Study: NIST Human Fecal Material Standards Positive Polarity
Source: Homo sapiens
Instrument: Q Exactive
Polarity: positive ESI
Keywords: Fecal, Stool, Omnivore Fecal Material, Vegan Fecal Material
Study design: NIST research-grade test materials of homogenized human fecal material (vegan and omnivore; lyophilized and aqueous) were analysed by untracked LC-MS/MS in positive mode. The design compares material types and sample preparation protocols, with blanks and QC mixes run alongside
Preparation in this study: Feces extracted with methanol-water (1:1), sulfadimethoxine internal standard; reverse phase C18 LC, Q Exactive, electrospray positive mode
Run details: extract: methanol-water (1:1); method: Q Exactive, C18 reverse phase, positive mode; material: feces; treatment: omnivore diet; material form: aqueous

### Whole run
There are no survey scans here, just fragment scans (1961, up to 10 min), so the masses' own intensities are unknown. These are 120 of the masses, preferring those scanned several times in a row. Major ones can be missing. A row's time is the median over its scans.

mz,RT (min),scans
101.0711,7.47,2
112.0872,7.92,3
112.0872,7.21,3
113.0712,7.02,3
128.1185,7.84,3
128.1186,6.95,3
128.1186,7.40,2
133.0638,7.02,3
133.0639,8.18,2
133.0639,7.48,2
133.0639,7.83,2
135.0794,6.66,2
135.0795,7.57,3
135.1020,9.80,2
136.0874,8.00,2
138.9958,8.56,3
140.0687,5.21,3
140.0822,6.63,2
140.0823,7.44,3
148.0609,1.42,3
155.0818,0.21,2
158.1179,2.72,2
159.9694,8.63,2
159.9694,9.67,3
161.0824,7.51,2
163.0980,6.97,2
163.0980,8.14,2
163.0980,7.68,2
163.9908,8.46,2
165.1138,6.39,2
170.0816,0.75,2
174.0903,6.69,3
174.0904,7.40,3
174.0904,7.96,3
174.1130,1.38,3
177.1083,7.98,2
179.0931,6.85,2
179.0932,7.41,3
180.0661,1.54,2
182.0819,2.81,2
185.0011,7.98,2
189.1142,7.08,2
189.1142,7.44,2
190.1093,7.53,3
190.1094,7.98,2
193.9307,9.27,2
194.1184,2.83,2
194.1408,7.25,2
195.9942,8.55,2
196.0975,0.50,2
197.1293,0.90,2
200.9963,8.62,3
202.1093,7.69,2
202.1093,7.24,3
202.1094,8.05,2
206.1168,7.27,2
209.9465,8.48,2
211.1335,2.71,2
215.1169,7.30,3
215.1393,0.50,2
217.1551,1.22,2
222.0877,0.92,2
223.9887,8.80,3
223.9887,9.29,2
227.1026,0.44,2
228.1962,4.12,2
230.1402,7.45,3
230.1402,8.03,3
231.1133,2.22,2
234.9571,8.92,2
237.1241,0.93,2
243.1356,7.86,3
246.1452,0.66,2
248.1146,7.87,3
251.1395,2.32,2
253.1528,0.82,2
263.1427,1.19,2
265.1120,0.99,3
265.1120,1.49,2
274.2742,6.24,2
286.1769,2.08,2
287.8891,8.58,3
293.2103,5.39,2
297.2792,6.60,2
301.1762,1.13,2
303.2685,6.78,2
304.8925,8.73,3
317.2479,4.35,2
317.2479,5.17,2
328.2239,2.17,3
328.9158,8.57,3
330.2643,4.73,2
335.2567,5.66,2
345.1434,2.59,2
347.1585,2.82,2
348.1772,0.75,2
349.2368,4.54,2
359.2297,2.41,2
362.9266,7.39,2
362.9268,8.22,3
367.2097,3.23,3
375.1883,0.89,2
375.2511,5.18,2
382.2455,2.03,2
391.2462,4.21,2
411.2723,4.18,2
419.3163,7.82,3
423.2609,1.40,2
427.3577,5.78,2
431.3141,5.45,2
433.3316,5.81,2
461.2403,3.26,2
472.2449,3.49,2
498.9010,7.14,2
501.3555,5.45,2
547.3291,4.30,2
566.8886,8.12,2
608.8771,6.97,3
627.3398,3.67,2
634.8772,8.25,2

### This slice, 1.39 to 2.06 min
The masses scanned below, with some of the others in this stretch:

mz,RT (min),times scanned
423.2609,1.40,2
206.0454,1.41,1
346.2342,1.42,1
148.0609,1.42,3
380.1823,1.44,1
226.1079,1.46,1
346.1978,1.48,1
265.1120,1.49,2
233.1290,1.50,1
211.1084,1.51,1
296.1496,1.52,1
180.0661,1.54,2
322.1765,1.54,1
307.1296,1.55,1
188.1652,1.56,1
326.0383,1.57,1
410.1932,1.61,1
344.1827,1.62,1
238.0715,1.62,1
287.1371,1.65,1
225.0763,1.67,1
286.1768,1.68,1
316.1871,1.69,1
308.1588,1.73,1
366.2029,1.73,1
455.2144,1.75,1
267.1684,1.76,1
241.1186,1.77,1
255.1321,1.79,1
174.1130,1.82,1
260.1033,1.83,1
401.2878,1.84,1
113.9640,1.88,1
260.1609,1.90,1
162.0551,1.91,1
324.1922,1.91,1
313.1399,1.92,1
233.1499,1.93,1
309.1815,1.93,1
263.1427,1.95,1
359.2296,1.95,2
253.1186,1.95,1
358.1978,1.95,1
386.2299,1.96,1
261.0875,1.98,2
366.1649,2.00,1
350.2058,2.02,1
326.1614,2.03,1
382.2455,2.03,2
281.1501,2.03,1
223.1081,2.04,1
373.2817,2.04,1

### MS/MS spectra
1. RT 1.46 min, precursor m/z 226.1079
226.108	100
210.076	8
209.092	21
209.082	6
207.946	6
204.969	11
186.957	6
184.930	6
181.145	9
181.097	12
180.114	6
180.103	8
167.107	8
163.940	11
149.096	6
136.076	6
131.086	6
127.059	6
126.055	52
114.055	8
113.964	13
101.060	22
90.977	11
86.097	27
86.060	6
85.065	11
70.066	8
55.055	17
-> Composition C11H16NO4+; not identified further.
Fragment ions:
55.055: C4H7+
70.066: C4H8N+
85.065: C5H9O+
86.060: C4H8NO+
86.097: C5H12N+
101.060: C5H9O2+
114.055: C5H8NO2+
126.055: C6H8NO2+
131.086: C10H11+
136.076: C8H10NO+
149.096: C10H13O+
167.107: C10H15O2+
180.103: C10H14NO2+
210.076: C10H12NO4+
226.108: C11H16NO4+ precursor

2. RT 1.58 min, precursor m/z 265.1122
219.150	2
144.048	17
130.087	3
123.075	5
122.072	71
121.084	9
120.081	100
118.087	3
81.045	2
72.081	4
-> Composition C12H17N4OS+; not identified further. Class: Diazines.
Fragment ions:
120.081: C8H10N+
122.072: C6H8N3+
144.048: C6H10NOS+

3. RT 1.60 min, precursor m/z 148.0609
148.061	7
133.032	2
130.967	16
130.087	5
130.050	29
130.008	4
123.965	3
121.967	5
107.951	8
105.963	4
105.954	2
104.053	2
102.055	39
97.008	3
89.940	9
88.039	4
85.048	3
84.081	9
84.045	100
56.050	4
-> [M+H]+ of C5H9NO4: glutamic acid, NC(CCC(=O)O)C(=O)O. Class: Carboxylic acids and derivatives.
Fragment ions:
56.050: C3H6N+
84.045: C4H6NO+
88.039: C3H6NO2+
102.055: C4H8NO2+
130.050: C5H8NO3+
148.061: C5H10NO4+ precursor
Candidates for C5H9NO4 [M+H]+, with the chance of each:
glutamic acid, NC(CCC(=O)O)C(=O)O 91%
something else 9%

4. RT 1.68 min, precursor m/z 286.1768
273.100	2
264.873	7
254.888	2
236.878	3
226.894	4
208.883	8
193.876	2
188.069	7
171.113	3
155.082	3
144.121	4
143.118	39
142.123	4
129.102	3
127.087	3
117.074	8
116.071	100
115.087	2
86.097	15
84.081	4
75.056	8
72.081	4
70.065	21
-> Level 3: related to the [M+H]+ ion of Valylproline, CC(C)C(N)C(=O)N1CCCC1C(=O)O, with +C3H5NO (+71.0371 Da). Formula C13H23N3O4, [M+H]+. The formula is firmer than the structure.
Fragment ions:
70.065: C4H8N+
72.081: C4H10N+
84.081: C5H10N+
86.097: C5H12N+
116.071: C5H10NO2+
127.087: C6H11N2O+
129.102: C6H13N2O+
143.118: C7H15N2O+
155.082: C7H11N2O2+

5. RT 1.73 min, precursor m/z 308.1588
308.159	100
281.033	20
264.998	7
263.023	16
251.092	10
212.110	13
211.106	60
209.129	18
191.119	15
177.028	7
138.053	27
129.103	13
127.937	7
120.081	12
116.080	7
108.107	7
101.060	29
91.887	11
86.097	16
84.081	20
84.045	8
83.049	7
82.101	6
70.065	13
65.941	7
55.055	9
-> Elutes with scan 4, and the two masses fit one molecule, C13H23N3O4, as [M+H]+ there and [M+Na]+ here. So this ion is probably C13H23N3NaO4+.
Fragment ions:
55.055: C4H7+
70.065: C4H8N+
83.049: C5H7O+
84.045: C4H6NO+
84.081: C5H10N+
86.097: C5H12N+
101.060: C5H9O2+
120.081: C8H10N+
129.103: C6H13N2O+
138.053: C5H9NNaO2+
177.028: C6H6N2NaO3+
191.119: C11H15N2O+
209.129: C11H17N2O2+
211.106: C8H16N2NaO3+
308.159: C13H23N3NaO4+ precursor

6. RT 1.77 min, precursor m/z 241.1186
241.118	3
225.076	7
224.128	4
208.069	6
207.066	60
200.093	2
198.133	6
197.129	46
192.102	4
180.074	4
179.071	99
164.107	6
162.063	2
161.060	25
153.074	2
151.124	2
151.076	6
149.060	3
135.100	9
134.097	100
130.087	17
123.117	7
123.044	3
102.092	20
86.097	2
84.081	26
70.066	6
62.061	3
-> Tentative composition C11H17N2O4+.
Fragment ions:
70.066: C4H8N+
84.081: C5H10N+
102.092: C5H12NO+
123.117: C9H15+
130.087: C6H12NO2+
134.097: C9H12N+
151.076: C9H11O2+
161.060: C10H9O2+
164.107: C10H14NO+
179.071: C10H11O3+
197.129: C10H17N2O2+
241.118: C11H17N2O4+ precursor

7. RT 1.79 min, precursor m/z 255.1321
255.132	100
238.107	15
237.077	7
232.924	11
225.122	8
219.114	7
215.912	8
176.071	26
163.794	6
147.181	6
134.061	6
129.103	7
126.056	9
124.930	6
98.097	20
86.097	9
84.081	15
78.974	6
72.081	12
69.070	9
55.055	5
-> Likely formula C10H20N2O4 ([M+Na]+, ion C10H20N2NaO4+). This ion alone may not settle the call.
Fragment ions:
55.055: C4H7+
69.070: C5H9+
72.081: C4H10N+
84.081: C5H10N+
86.097: C5H12N+
98.097: C6H12N+
126.056: C6H8NO2+
129.103: C6H13N2O+
134.061: C8H8NO+
225.122: C9H18N2NaO3+
255.132: C10H20N2NaO4+ precursor

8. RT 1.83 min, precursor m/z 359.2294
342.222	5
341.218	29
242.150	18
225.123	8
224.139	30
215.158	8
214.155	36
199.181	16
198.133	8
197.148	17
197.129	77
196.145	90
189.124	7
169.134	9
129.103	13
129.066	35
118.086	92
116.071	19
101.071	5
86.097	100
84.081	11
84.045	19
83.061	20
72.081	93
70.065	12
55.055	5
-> Likely formula C16H30N4O5 ([M+H]+, ion C16H31N4O5+).
Fragment ions:
55.055: C4H7+
70.065: C4H8N+
72.081: C4H10N+
83.061: C4H7N2+
84.045: C4H6NO+
84.081: C5H10N+
86.097: C5H12N+
101.071: C4H9N2O+
116.071: C5H10NO2+
118.086: C5H12NO2+
129.066: C5H9N2O2+
129.103: C6H13N2O+
169.134: C9H17N2O+
189.124: C8H17N2O3+
196.145: C10H18N3O+
197.129: C10H17N2O2+
199.181: C11H23N2O+
214.155: C10H20N3O2+
224.139: C11H18N3O2+
225.123: C11H17N2O3+
242.150: C11H20N3O3+
341.218: C16H29N4O4+
Candidates for C16H30N4O5 [M+H]+, with the chance of each:
Gln-Leu-Val, CC(C)CC(NC(=O)C(N)CCC(N)=O)C(=O)NC(C(=O)O)C(C)C 12%
Gln-Ile-Val, CCC(C)C(NC(=O)C(N)CCC(N)=O)C(=O)NC(C(=O)O)C(C)C 8%
something else 80%

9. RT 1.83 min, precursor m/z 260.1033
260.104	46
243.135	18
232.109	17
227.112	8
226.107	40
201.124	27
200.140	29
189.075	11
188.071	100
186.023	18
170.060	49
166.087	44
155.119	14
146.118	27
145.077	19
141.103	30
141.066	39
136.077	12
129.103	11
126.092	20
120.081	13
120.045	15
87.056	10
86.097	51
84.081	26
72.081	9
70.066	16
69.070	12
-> Tentative composition C13H14N3O3+. This ion alone may not settle the call.
Fragment ions:
69.070: C5H9+
70.066: C4H8N+
84.081: C5H10N+
87.056: C3H7N2O+
120.045: C7H6NO+
120.081: C8H10N+
136.077: C8H10NO+
141.066: C6H9N2O2+
145.077: C9H9N2+
166.087: C9H12NO2+
170.060: C11H8NO+
188.071: C11H10NO2+
232.109: C12H14N3O2+
260.104: C13H14N3O3+ precursor

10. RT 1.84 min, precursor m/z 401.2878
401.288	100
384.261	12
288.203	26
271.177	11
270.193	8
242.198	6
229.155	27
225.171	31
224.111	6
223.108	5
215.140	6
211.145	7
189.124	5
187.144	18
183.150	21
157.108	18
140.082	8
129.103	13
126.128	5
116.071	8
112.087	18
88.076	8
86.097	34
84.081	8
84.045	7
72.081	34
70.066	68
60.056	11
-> Likely formula C18H36N6O4 ([M+H]+, ion C18H37N6O4+). Class: Polypeptides.
Fragment ions:
70.066: C4H8N+
72.081: C4H10N+
84.045: C4H6NO+
84.081: C5H10N+
86.097: C5H12N+
88.076: C4H10NO+
112.087: C5H10N3+
116.071: C5H10NO2+
126.128: C8H16N+
129.103: C6H13N2O+
140.082: C6H10N3O+
157.108: C6H13N4O+
183.150: C10H19N2O+
187.144: C9H19N2O2+
189.124: C8H17N2O3+
211.145: C11H19N2O2+
215.140: C10H19N2O3+
225.171: C11H21N4O+
229.155: C11H21N2O3+
242.198: C11H24N5O+
270.193: C12H24N5O2+
271.177: C12H23N4O3+
288.203: C12H26N5O3+
384.261: C18H34N5O4+
401.288: C18H37N6O4+ precursor
Candidates for C18H36N6O4 [M+H]+, with the chance of each:
Arg-Ile-Ile, CCC(C)C(NC(=O)C(NC(=O)C(N)CCCN=C(N)N)C(C)CC)C(=O)O 8%
Arg-Ile-Leu, CCC(C)C(NC(=O)C(N)CCCN=C(N)N)C(=O)NC(CC(C)C)C(=O)O 4%
Arg-Leu-Ile, CCC(C)C(NC(=O)C(CC(C)C)NC(=O)C(N)CCCN=C(N)N)C(=O)O 4%
something else 84%

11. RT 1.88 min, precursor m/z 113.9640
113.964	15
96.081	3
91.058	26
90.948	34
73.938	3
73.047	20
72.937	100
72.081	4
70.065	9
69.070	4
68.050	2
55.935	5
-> Probably not a sample metabolite as such: iron adduct ion, FeC2H4NO+.

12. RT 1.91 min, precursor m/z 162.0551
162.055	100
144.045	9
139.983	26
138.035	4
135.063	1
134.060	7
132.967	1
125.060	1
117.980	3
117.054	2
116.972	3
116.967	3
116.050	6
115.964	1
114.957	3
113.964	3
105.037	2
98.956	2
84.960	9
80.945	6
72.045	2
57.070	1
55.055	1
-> Likely formula C9H7NO2 ([M+H]+, ion C9H8NO2+).

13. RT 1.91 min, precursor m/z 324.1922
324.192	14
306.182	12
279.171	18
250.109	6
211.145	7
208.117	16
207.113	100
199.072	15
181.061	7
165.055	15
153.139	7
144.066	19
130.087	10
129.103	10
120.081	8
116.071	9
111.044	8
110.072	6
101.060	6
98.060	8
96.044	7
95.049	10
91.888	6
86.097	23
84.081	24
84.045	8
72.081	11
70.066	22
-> Tentative composition C16H26N3O4+.
Fragment ions:
70.066: C4H8N+
72.081: C4H10N+
84.045: C4H6NO+
84.081: C5H10N+
86.097: C5H12N+
95.049: C6H7O+
96.044: C5H6NO+
98.060: C5H8NO+
101.060: C5H9O2+
110.072: C5H8N3+
111.044: C6H7O2+
116.071: C5H10NO2+
120.081: C8H10N+
129.103: C6H13N2O+
130.087: C6H12NO2+
144.066: C6H10NO3+
153.139: C9H17N2+
165.055: C9H9O3+
181.061: C8H9N2O3+
199.072: C8H11N2O4+
207.113: C11H15N2O2+
211.145: C11H19N2O2+
250.109: C13H16NO4+
279.171: C15H23N2O3+
306.182: C16H24N3O3+
324.192: C16H26N3O4+ precursor

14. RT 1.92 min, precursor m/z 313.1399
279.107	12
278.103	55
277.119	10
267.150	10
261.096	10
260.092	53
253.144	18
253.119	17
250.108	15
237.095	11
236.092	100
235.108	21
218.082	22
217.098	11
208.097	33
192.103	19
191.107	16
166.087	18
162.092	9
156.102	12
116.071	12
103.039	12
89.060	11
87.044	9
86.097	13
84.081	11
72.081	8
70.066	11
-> Likely formula C14H20N2O6 ([M+H]+, ion C14H21N2O6+). A better scan would help confirm this.
Fragment ions:
70.066: C4H8N+
72.081: C4H10N+
84.081: C5H10N+
86.097: C5H12N+
87.044: C4H7O2+
89.060: C4H9O2+
103.039: C4H7O3+
116.071: C5H10NO2+
156.102: C8H14NO2+
162.092: C10H12NO+
166.087: C9H12NO2+
191.107: C12H15O2+
192.103: C11H14NO2+
208.097: C11H14NO3+
217.098: C12H13N2O2+
218.082: C12H12NO3+
235.108: C12H15N2O3+
236.092: C12H14NO4+
250.108: C13H16NO4+
253.119: C12H17N2O4+
260.092: C14H14NO4+
277.119: C14H17N2O4+
278.103: C14H16NO5+

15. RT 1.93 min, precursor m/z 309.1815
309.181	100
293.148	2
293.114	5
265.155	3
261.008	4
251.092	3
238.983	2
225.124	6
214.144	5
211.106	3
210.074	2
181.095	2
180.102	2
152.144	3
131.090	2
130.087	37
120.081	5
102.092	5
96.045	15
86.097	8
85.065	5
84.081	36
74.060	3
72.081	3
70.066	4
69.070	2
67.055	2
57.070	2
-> Tentative composition C16H25N2O4+.
Fragment ions:
57.070: C4H9+
67.055: C5H7+
69.070: C5H9+
70.066: C4H8N+
72.081: C4H10N+
74.060: C3H8NO+
84.081: C5H10N+
85.065: C5H9O+
86.097: C5H12N+
96.045: C5H6NO+
102.092: C5H12NO+
120.081: C8H10N+
130.087: C6H12NO2+
152.144: C10H18N+
180.102: C10H14NO2+
214.144: C11H20NO3+
225.124: C11H17N2O3+
265.155: C14H21N2O3+
309.181: C16H25N2O4+ precursor

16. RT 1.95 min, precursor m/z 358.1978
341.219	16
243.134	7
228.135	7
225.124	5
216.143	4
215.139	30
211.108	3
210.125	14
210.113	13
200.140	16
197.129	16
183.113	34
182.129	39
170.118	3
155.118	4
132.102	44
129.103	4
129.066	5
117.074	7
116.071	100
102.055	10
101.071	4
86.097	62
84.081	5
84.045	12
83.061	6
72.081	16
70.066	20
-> [M+H]+ of C16H27N3O6; a weak lead is Glu-Leu-Pro, CC(C)CC(NC(=O)C(N)CCC(=O)O)C(=O)N1CCCC1C(=O)O or something close to it. Class: Carboxylic acids and derivatives.
Fragment ions:
70.066: C4H8N+
72.081: C4H10N+
83.061: C4H7N2+
84.045: C4H6NO+
84.081: C5H10N+
86.097: C5H12N+
101.071: C4H9N2O+
102.055: C4H8NO2+
116.071: C5H10NO2+
129.066: C5H9N2O2+
129.103: C6H13N2O+
132.102: C6H14NO2+
182.129: C9H16N3O+
183.113: C9H15N2O2+
197.129: C10H17N2O2+
200.140: C9H18N3O2+
210.113: C11H16NO3+
210.125: C10H16N3O2+
215.139: C10H19N2O3+
225.124: C11H17N2O3+
228.135: C10H18N3O3+
243.134: C11H19N2O4+
Candidates for C16H27N3O6 [M+H]+, with the chance of each:
Glu-Leu-Pro, CC(C)CC(NC(=O)C(N)CCC(=O)O)C(=O)N1CCCC1C(=O)O 40%
Glu-Ile-Pro, CCC(C)C(NC(=O)C(N)CCC(=O)O)C(=O)N1CCCC1C(=O)O 5%
something else 55%

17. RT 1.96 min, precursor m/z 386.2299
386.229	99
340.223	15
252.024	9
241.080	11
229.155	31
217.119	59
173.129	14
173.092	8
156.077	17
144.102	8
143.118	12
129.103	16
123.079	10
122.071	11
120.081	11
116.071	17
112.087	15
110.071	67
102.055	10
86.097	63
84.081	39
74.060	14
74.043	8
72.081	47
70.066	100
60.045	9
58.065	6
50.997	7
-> Likely formula C18H31N3O6 ([M+H]+, ion C18H32N3O6+).
Fragment ions:
58.065: C3H8N+
60.045: C2H6NO+
70.066: C4H8N+
72.081: C4H10N+
74.060: C3H8NO+
84.081: C5H10N+
86.097: C5H12N+
102.055: C4H8NO2+
110.071: C5H8N3+
112.087: C5H10N3+
116.071: C5H10NO2+
120.081: C8H10N+
122.071: C6H8N3+
129.103: C6H13N2O+
143.118: C7H15N2O+
144.102: C7H14NO2+
156.077: C6H10N3O2+
173.092: C7H13N2O3+
173.129: C8H17N2O2+
217.119: C9H17N2O4+
229.155: C11H21N2O3+
340.223: C17H30N3O4+
386.229: C18H32N3O6+ precursor

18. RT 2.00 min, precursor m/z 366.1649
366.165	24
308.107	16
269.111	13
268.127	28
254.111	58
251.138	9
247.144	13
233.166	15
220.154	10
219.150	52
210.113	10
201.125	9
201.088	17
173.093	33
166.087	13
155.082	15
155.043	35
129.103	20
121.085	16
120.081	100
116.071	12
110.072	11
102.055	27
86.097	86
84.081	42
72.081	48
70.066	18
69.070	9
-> [M+H]+ of C17H23N3O6; a weak lead is Glu-Ala-Phe, CC(NC(=O)C(N)CCC(=O)O)C(=O)NC(Cc1ccccc1)C(=O)O or something close to it.
Fragment ions:
69.070: C5H9+
70.066: C4H8N+
72.081: C4H10N+
84.081: C5H10N+
86.097: C5H12N+
102.055: C4H8NO2+
110.072: C5H8N3+
116.071: C5H10NO2+
120.081: C8H10N+
129.103: C6H13N2O+
155.082: C7H11N2O2+
166.087: C9H12NO2+
173.093: C7H13N2O3+
201.088: C8H13N2O4+
201.125: C9H17N2O3+
210.113: C11H16NO3+
219.150: C13H19N2O+
233.166: C14H21N2O+
247.144: C14H19N2O2+
366.165: C17H24N3O6+ precursor

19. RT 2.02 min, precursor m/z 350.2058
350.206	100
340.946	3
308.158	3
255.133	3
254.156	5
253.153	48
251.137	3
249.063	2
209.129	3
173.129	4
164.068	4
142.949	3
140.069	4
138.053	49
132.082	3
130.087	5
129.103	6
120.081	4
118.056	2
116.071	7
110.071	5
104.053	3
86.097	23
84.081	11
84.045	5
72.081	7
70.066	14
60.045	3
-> Likely formula C16H29N3O4 ([M+Na]+, ion C16H29N3NaO4+). A better scan would help confirm this.
Fragment ions:
60.045: C2H6NO+
70.066: C4H8N+
72.081: C4H10N+
84.045: C4H6NO+
84.081: C5H10N+
86.097: C5H12N+
110.071: C5H8N3+
116.071: C5H10NO2+
120.081: C8H10N+
129.103: C6H13N2O+
130.087: C6H12NO2+
132.082: C9H10N+
138.053: C5H9NNaO2+
140.069: C5H11NNaO2+
164.068: C7H11NNaO2+
173.129: C8H17N2O2+
209.129: C11H17N2O2+
251.137: C11H20N2NaO3+
253.153: C11H22N2NaO3+
255.133: C10H20N2NaO4+
308.158: C13H23N3NaO4+
350.206: C16H29N3NaO4+ precursor

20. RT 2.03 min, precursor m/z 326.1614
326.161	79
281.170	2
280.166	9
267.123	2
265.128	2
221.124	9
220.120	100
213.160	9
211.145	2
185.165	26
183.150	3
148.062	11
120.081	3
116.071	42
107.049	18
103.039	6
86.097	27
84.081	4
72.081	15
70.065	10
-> Tentative composition C17H20N5O2+.
Fragment ions:
70.065: C4H8N+
72.081: C4H10N+
84.081: C5H10N+
86.097: C5H12N+
107.049: C7H7O+
116.071: C5H10NO2+
148.062: C6H6N5+
220.120: C10H14N5O+
326.161: C17H20N5O2+ precursor
Candidates for C17H19N5O2 [M+H]+, with the chance of each:
4-[[[9-(oxan-2-yl)purin-6-yl]amino]methyl]phenol, Oc1ccc(CNc2ncnc3c2ncn3C2CCCCO2)cc1 30%
2-[[[9-(oxan-2-yl)purin-6-yl]amino]methyl]phenol, Oc1ccccc1CNc1ncnc2c1ncn2C1CCCCO1 3%
something else 67%

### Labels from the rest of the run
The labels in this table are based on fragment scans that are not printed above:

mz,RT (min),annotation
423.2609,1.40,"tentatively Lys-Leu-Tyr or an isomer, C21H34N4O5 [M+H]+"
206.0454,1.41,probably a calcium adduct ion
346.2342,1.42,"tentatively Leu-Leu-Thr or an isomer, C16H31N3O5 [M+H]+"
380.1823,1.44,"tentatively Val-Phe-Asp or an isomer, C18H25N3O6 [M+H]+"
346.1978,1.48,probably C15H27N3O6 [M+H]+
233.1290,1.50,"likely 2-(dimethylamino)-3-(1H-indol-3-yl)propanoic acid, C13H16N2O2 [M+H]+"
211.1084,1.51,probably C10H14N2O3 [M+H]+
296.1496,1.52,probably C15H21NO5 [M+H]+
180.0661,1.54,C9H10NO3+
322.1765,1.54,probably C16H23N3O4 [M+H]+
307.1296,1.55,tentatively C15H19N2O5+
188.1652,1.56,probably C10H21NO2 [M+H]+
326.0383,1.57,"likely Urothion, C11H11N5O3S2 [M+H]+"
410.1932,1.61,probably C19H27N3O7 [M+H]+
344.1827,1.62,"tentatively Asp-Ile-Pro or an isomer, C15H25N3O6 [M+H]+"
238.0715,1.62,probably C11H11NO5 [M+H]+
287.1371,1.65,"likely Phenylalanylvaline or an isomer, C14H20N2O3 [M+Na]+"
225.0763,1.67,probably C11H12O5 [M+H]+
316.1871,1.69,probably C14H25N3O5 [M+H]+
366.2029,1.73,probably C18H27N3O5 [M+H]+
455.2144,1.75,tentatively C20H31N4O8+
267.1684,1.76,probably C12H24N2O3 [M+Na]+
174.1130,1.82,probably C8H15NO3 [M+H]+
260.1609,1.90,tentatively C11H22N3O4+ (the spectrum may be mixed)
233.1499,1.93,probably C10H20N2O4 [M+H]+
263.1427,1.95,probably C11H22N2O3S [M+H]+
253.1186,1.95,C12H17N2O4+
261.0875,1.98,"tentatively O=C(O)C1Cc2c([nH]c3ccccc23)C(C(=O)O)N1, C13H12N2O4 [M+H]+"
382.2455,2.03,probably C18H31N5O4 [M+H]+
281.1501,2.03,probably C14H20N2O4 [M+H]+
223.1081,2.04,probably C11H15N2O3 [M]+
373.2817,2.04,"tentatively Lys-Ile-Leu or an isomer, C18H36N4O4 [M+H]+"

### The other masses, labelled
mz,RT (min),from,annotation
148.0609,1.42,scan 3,"glutamic acid, C5H9NO4 [M+H]+"
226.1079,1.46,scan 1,C11H16NO4+
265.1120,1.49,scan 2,C12H17N4OS+
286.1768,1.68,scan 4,probably C13H23N3O4 [M+H]+
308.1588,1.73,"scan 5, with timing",probably [M+Na]+ of the molecule that gives 286.1768 (C13H23N3O4)
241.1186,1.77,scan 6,tentatively C11H17N2O4+
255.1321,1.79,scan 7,probably C10H20N2O4 [M+Na]+
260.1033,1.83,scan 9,tentatively C13H14N3O3+
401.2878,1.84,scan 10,probably C18H36N6O4 [M+H]+
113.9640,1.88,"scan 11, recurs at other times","probably an iron adduct ion (perhaps background, or a peak's tail)"
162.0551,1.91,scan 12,probably C9H7NO2 [M+H]+
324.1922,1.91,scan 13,tentatively C16H26N3O4+
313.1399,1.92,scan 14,probably C14H20N2O6 [M+H]+
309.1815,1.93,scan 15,tentatively C16H25N2O4+
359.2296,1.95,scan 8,probably C16H30N4O5 [M+H]+
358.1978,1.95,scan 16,"tentatively Glu-Leu-Pro or an isomer, C16H27N3O6 [M+H]+"
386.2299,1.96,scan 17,probably C18H31N3O6 [M+H]+
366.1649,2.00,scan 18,"tentatively Glu-Ala-Phe or an isomer, C17H23N3O6 [M+H]+"
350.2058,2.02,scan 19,probably C16H29N3O4 [M+Na]+
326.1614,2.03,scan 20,tentatively C17H20N5O2+

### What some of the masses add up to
- At 1.68 min, 2 masses probably come from one molecule, C13H23N3O4: 286.1768 [M+H]+ and 308.1588 [M+Na]+.